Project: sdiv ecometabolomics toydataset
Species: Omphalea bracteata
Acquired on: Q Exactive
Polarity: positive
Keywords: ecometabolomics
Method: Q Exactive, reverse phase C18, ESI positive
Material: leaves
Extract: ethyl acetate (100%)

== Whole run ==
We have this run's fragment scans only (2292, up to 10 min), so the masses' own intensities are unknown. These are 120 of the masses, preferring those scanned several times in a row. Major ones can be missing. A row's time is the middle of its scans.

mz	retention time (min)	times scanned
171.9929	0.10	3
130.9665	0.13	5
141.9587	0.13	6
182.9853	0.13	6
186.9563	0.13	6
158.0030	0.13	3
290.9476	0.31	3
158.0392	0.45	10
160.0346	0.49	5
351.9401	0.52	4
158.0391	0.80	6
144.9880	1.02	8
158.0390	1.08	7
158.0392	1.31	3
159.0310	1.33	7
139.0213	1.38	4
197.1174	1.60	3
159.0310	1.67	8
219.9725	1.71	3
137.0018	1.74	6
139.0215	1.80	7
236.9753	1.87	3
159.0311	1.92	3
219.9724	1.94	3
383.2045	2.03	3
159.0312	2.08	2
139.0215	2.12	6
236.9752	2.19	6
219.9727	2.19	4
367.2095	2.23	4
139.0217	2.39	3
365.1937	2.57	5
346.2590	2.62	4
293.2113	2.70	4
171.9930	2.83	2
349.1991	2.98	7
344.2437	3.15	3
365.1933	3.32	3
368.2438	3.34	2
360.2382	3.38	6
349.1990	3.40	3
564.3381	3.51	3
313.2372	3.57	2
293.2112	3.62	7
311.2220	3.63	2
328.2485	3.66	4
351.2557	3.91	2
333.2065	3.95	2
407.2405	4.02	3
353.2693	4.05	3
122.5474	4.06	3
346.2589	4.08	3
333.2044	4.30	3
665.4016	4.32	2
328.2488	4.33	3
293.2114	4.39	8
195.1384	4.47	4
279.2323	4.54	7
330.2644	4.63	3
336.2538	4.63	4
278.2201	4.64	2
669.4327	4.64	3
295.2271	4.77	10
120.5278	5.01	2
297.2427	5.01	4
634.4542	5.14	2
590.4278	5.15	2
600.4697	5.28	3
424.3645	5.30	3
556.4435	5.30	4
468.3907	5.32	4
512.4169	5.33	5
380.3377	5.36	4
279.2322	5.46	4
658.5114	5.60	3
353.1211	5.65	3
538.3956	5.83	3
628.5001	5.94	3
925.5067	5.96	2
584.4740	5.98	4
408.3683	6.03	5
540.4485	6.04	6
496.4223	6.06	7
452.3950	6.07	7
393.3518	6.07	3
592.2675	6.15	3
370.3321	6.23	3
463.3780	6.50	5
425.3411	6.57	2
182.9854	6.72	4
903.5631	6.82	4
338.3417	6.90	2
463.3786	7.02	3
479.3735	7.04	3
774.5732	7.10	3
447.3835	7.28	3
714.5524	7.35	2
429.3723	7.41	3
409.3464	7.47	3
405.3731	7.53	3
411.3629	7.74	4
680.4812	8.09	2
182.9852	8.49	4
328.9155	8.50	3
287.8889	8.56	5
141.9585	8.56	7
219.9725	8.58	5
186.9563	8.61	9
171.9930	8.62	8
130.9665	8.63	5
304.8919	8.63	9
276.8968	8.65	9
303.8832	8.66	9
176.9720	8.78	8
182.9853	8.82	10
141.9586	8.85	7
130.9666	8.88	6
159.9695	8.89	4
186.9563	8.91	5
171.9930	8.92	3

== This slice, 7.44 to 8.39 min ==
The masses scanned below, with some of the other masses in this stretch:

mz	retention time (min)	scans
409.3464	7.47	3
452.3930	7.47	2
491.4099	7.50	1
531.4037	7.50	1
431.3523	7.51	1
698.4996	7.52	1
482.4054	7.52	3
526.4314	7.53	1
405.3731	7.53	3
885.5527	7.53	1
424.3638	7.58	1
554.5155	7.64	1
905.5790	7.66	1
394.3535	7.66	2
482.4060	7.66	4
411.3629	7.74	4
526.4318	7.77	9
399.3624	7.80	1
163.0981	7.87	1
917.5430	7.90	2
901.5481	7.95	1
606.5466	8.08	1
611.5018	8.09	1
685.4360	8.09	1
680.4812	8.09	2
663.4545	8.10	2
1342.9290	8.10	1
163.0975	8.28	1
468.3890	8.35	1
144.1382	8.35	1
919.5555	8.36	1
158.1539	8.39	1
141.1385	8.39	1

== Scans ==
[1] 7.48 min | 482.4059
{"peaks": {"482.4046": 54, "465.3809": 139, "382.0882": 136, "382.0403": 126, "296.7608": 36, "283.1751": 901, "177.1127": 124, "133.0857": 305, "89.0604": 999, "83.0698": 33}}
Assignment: Likely formula C25H52O7 ([M+NH4]+, ion C25H56NO7+).
Possible structures for C25H52O7 [M+NH4]+ (probability): CCCCCCCCCCCCCOCCOCCOCCOCCOCCOCCO 0.28; CCCCCCCCCCCC(C)OCCOCCOCCOCCOCCOCCO (in silico) 0.06; other 0.66
Assigned peaks: 482.4046 C25H56NO7+ (precursor); 465.3809 C25H53O7+ (loss of NH3); 283.1751 C12H27O7+

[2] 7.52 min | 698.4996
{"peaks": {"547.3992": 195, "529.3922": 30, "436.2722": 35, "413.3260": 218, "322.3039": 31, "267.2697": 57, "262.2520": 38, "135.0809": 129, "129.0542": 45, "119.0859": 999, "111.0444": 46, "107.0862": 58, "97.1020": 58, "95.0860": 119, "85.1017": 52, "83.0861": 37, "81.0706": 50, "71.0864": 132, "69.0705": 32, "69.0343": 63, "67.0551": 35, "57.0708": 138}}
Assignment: Likely formula C42H64O7 ([M+NH4]+, ion C42H68NO7+).
Possible structures for C42H64O7 [M+NH4]+ (probability): CCCCCCCCCCCCCCCCCC(=O)OCC(O)C1OC(c2ccc(C)c(C)c2)OC2COC(c3ccc(C)c(C)c3)OC21 0.47; other 0.53
Assigned peaks: 547.3992 C33H55O6+; 413.3260 C24H45O5+; 267.2697 C18H35O+; 135.0809 C9H11O+; 129.0542 C6H9O3+; 119.0859 C9H11+; 111.0444 C6H7O2+; 107.0862 C8H11+; 97.1020 C7H13+; 95.0860 C7H11+; 85.1017 C6H13+; 81.0706 C6H9+; 71.0864 C5H11+; 69.0343 C4H5O+; 57.0708 C4H9+

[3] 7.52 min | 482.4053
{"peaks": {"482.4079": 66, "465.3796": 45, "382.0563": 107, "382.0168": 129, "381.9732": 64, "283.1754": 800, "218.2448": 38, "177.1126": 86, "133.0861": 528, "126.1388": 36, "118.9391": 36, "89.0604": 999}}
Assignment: Likely formula C25H52O7 ([M+NH4]+, ion C25H56NO7+). Class: Organooxygen compounds.
Possible structures for C25H52O7 [M+NH4]+ (probability): CCCCCCCCCCCCCOCCOCCOCCOCCOCCOCCO 0.28; CCCCCCCCCCCC(C)OCCOCCOCCOCCOCCOCCO (in silico) 0.06; other 0.66
Assigned peaks: 482.4079 C25H56NO7+ (precursor); 465.3796 C25H53O7+ (loss of NH3); 283.1754 C12H27O7+

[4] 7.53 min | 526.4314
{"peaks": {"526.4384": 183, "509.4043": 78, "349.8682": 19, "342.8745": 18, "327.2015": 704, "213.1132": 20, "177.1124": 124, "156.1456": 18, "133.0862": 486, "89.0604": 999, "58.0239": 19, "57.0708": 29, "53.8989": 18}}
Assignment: Likely formula C27H56O8 ([M+NH4]+, ion C27H60NO8+).
Possible structures for C27H56O8 [M+NH4]+ (probability): CCCCCCCCCCCCCOCCOCCOCCOCCOCCOCCOCCO 0.19; CCCCCCCCCCCC(C)OCCOCCOCCOCCOCCOCCOCCO (in silico) 0.10; other 0.71
Assigned peaks: 526.4384 C27H60NO8+ (precursor); 509.4043 C27H57O8+ (loss of NH3); 327.2015 C14H31O8+

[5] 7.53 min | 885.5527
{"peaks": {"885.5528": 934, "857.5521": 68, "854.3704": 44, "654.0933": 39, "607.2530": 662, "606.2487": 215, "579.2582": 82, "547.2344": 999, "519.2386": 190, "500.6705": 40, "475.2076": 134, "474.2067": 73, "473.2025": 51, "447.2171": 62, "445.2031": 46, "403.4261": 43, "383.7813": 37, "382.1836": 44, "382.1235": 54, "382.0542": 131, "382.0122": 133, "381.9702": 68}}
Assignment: [M+H]+ of C55H72N4O6; a weak lead is Pheophytin-b, C=Cc1c(C)c2cc3nc(c4c5[nH]c(cc6nc(cc1[nH]2)C(C=O)=C6CC)c(C)c5C(=O)C4C(=O)OC)C(CCC(=O)OCC=C(C)CCCC(C)CCCC(C)CCCC(C)C)C3C or something close to it. Class: Tetrapyrroles and derivatives.
Assigned peaks: 885.5528 C55H73N4O6+ (precursor); 606.2487 C35H34N4O6+•; 547.2344 C33H31N4O4+; 475.2076 C36H27O+; 473.2025 C35H25N2+; 382.1836 C26H24NO2+; 382.1235 C28H16NO+

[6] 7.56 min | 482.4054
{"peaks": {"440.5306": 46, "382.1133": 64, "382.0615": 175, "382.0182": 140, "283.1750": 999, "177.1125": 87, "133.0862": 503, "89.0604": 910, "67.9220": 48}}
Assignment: Likely formula C25H52O7 ([M+NH4]+, ion C25H56NO7+).
Possible structures for C25H52O7 [M+NH4]+ (probability): CCCCCCCCCCCCCOCCOCCOCCOCCOCCOCCO 0.28; CCCCCCCCCCCC(C)OCCOCCOCCOCCOCCOCCO (in silico) 0.06; other 0.66
Assigned peaks: 283.1750 C12H27O7+

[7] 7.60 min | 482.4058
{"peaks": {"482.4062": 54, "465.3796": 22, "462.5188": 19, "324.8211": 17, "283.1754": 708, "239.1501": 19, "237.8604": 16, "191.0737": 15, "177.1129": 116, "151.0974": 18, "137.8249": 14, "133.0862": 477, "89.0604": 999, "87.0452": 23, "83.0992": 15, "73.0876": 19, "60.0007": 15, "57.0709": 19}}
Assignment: Likely formula C25H52O7 ([M+NH4]+, ion C25H56NO7+).
Possible structures for C25H52O7 [M+NH4]+ (probability): CCCCCCCCCCCCCOCCOCCOCCOCCOCCOCCO 0.28; CCCCCCCCCCCC(C)OCCOCCOCCOCCOCCOCCO (in silico) 0.06; other 0.66
Assigned peaks: 482.4062 C25H56NO7+ (precursor); 283.1754 C12H27O7+

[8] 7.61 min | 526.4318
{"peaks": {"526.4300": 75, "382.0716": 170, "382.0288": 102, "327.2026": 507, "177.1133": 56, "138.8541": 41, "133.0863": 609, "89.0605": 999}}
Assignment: Likely formula C27H56O8 ([M+NH4]+, ion C27H60NO8+).
Possible structures for C27H56O8 [M+NH4]+ (probability): CCCCCCCCCCCCCOCCOCCOCCOCCOCCOCCOCCO 0.19; CCCCCCCCCCCC(C)OCCOCCOCCOCCOCCOCCOCCO (in silico) 0.10; other 0.71
Assigned peaks: 526.4300 C27H60NO8+ (precursor); 327.2026 C14H31O8+

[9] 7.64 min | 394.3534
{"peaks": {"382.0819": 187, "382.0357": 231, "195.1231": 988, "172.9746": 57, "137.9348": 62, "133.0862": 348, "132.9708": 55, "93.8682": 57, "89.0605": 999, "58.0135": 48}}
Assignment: Likely formula C21H44O5 ([M+NH4]+, ion C21H48NO5+).
Possible structures for C21H44O5 [M+NH4]+ (probability): 2-[2-[2-(2-tridecoxyethoxy)ethoxy]ethoxy]ethanol, CCCCCCCCCCCCCOCCOCCOCCOCCO 0.13; 2-[2-[2-(2-tridecan-7-yloxyethoxy)ethoxy]ethoxy]ethanol, CCCCCCC(CCCCCC)OCCOCCOCCOCCO 0.06; CCCCCCCCCCCC(C)OCCOCCOCCOCCO (in silico) 0.04; other 0.77
Assigned peaks: 195.1231 C8H19O5+

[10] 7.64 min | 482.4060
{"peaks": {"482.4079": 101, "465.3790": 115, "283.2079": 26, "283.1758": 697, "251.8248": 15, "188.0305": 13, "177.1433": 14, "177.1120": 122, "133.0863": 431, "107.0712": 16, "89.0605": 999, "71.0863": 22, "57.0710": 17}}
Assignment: Likely formula C25H52O7 ([M+NH4]+, ion C25H56NO7+).
Possible structures for C25H52O7 [M+NH4]+ (probability): CCCCCCCCCCCCCOCCOCCOCCOCCOCCOCCO 0.28; CCCCCCCCCCCC(C)OCCOCCOCCOCCOCCOCCO (in silico) 0.06; other 0.66
Assigned peaks: 482.4079 C25H56NO7+ (precursor); 465.3790 C25H53O7+ (loss of NH3); 283.1758 C12H27O7+

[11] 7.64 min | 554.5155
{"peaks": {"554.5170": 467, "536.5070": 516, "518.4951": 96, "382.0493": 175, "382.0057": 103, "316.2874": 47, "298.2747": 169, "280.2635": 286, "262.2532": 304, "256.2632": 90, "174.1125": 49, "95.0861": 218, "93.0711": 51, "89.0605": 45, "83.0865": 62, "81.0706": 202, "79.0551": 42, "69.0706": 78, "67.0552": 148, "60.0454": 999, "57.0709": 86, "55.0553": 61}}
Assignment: A weak lead: Cer 34:1;O3, C34H67NO4, [M+H]+.
Assigned peaks: 554.5170 C34H68NO4+ (precursor); 536.5070 C34H66NO3+ (loss of H2O); 518.4951 C34H64NO2+ (loss of 2 H2O); 316.2874 C18H38NO3+; 298.2747 C18H36NO2+; 280.2635 C18H34NO+; 262.2532 C18H32N+; 256.2632 C16H34NO+; 174.1125 C8H16NO3+; 95.0861 C7H11+; 93.0711 C7H9+; 83.0865 C6H11+; 81.0706 C6H9+; 79.0551 C6H7+; 69.0706 C5H9+; 67.0552 C5H7+; 60.0454 C2H6NO+; 57.0709 C4H9+; 55.0553 C4H7+

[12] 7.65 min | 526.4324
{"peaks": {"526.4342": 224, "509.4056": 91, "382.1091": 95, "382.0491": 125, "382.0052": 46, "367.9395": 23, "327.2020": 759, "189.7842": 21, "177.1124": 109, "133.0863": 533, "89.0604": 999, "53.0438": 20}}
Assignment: Likely formula C27H56O8 ([M+NH4]+, ion C27H60NO8+).
Possible structures for C27H56O8 [M+NH4]+ (probability): CCCCCCCCCCCCCOCCOCCOCCOCCOCCOCCOCCO 0.19; CCCCCCCCCCCC(C)OCCOCCOCCOCCOCCOCCOCCO (in silico) 0.10; other 0.71
Assigned peaks: 526.4342 C27H60NO8+ (precursor); 509.4056 C27H57O8+ (loss of NH3); 327.2020 C14H31O8+

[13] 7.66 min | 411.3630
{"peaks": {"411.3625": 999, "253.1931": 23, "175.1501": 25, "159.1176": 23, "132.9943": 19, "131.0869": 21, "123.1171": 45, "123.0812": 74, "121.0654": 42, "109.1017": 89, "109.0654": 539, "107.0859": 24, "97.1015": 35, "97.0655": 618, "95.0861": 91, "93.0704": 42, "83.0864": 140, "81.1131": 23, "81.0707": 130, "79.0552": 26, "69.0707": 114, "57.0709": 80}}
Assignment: Likely formula C29H46O ([M+H]+, ion C29H47O+).
Possible structures for C29H46O [M+H]+ (probability): Stigmasta-4,22-dien-3-one, CCC(C=CC(C)C1CCC2C3CCC4=CC(=O)CCC4(C)C3CCC12C)C(C)C 0.21; C=C(CCC(C)C1CCC2C3CCC4=CC(=O)CCC4(C)C3CCC12C)C(C)CC 0.03; other 0.76
Assigned peaks: 411.3625 C29H47O+ (precursor); 123.1171 C9H15+; 123.0812 C8H11O+; 121.0654 C8H9O+; 109.1017 C8H13+; 109.0654 C7H9O+; 97.1015 C7H13+; 97.0655 C6H9O+; 95.0861 C7H11+; 93.0704 C7H9+; 83.0864 C6H11+; 81.0707 C6H9+; 79.0552 C6H7+; 69.0707 C5H9+; 57.0709 C4H9+

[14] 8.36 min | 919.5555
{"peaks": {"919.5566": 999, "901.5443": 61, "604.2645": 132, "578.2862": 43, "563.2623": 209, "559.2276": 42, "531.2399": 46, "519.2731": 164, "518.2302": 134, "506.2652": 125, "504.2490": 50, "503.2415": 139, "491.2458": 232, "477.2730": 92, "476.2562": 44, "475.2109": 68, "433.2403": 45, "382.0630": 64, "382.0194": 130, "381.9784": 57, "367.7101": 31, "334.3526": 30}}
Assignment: Likely formula C55H74N4O8 ([M+H]+, ion C55H75N4O8+). A better scan would help confirm this.
Assigned peaks: 919.5566 C55H75N4O8+ (precursor); 578.2862 C32H40N3O7+; 563.2623 C31H37N3O7+•; 559.2276 C35H31N2O5+; 519.2731 C27H39N2O8+; 518.2302 C29H32N3O6+; 506.2652 C29H36N3O5+; 477.2730 C24H37N4O6+; 476.2562 C28H34N3O4+; 475.2109 C24H31N2O8+

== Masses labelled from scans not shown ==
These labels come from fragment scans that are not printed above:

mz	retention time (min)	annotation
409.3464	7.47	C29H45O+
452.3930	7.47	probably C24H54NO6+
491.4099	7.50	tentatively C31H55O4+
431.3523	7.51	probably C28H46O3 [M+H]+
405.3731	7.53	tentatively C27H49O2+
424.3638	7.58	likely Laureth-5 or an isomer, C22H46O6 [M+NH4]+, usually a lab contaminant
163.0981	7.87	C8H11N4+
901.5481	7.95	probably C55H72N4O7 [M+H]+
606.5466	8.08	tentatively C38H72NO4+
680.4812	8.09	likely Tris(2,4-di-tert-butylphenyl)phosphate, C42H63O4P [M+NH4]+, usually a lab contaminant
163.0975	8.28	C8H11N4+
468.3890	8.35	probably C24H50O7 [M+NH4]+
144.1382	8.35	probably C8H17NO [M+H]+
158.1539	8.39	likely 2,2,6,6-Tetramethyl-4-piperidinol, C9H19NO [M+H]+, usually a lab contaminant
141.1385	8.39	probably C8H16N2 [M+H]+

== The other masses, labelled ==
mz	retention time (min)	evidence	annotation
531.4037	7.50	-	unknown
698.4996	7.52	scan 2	probably C42H64O7 [M+NH4]+
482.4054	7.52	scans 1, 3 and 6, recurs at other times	probably C25H52O7 [M+NH4]+ (perhaps background, or a peak's tail)
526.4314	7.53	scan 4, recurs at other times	probably C27H56O8 [M+NH4]+ (perhaps background, or a peak's tail)
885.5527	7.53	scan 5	tentatively Pheophytin-b or an isomer, C55H72N4O6 [M+H]+
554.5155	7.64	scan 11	tentatively Cer 34:1;O3, C34H67NO4 [M+H]+
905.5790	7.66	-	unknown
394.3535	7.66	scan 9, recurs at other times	probably C21H44O5 [M+NH4]+ (perhaps background, or a peak's tail)
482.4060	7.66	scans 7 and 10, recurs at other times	probably C25H52O7 [M+NH4]+ (perhaps background, or a peak's tail)
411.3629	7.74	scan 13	probably C29H46O [M+H]+
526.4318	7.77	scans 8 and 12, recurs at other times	probably C27H56O8 [M+NH4]+ (perhaps background, or a peak's tail)
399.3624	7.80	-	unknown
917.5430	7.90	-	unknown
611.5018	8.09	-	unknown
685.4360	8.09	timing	probably [M+Na]+ of the molecule that gives 680.4812 (likely Tris(2,4-di-tert-butylphenyl)phosphate), usually a lab contaminant
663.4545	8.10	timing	probably [M+H]+ of the molecule that gives 680.4812 (likely Tris(2,4-di-tert-butylphenyl)phosphate), usually a lab contaminant
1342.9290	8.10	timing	probably [2M+NH4]+ of the molecule that gives 680.4812 (likely Tris(2,4-di-tert-butylphenyl)phosphate), usually a lab contaminant
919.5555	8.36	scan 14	probably C55H74N4O8 [M+H]+

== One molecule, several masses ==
- At 8.09 min, 4 masses probably come from one molecule, likely Tris(2,4-di-tert-butylphenyl)phosphate (C42H63O4P), usually a lab contaminant: 680.4812 [M+NH4]+, 663.4545 [M+H]+, 685.4360 [M+Na]+ and 1342.9290 [2M+NH4]+.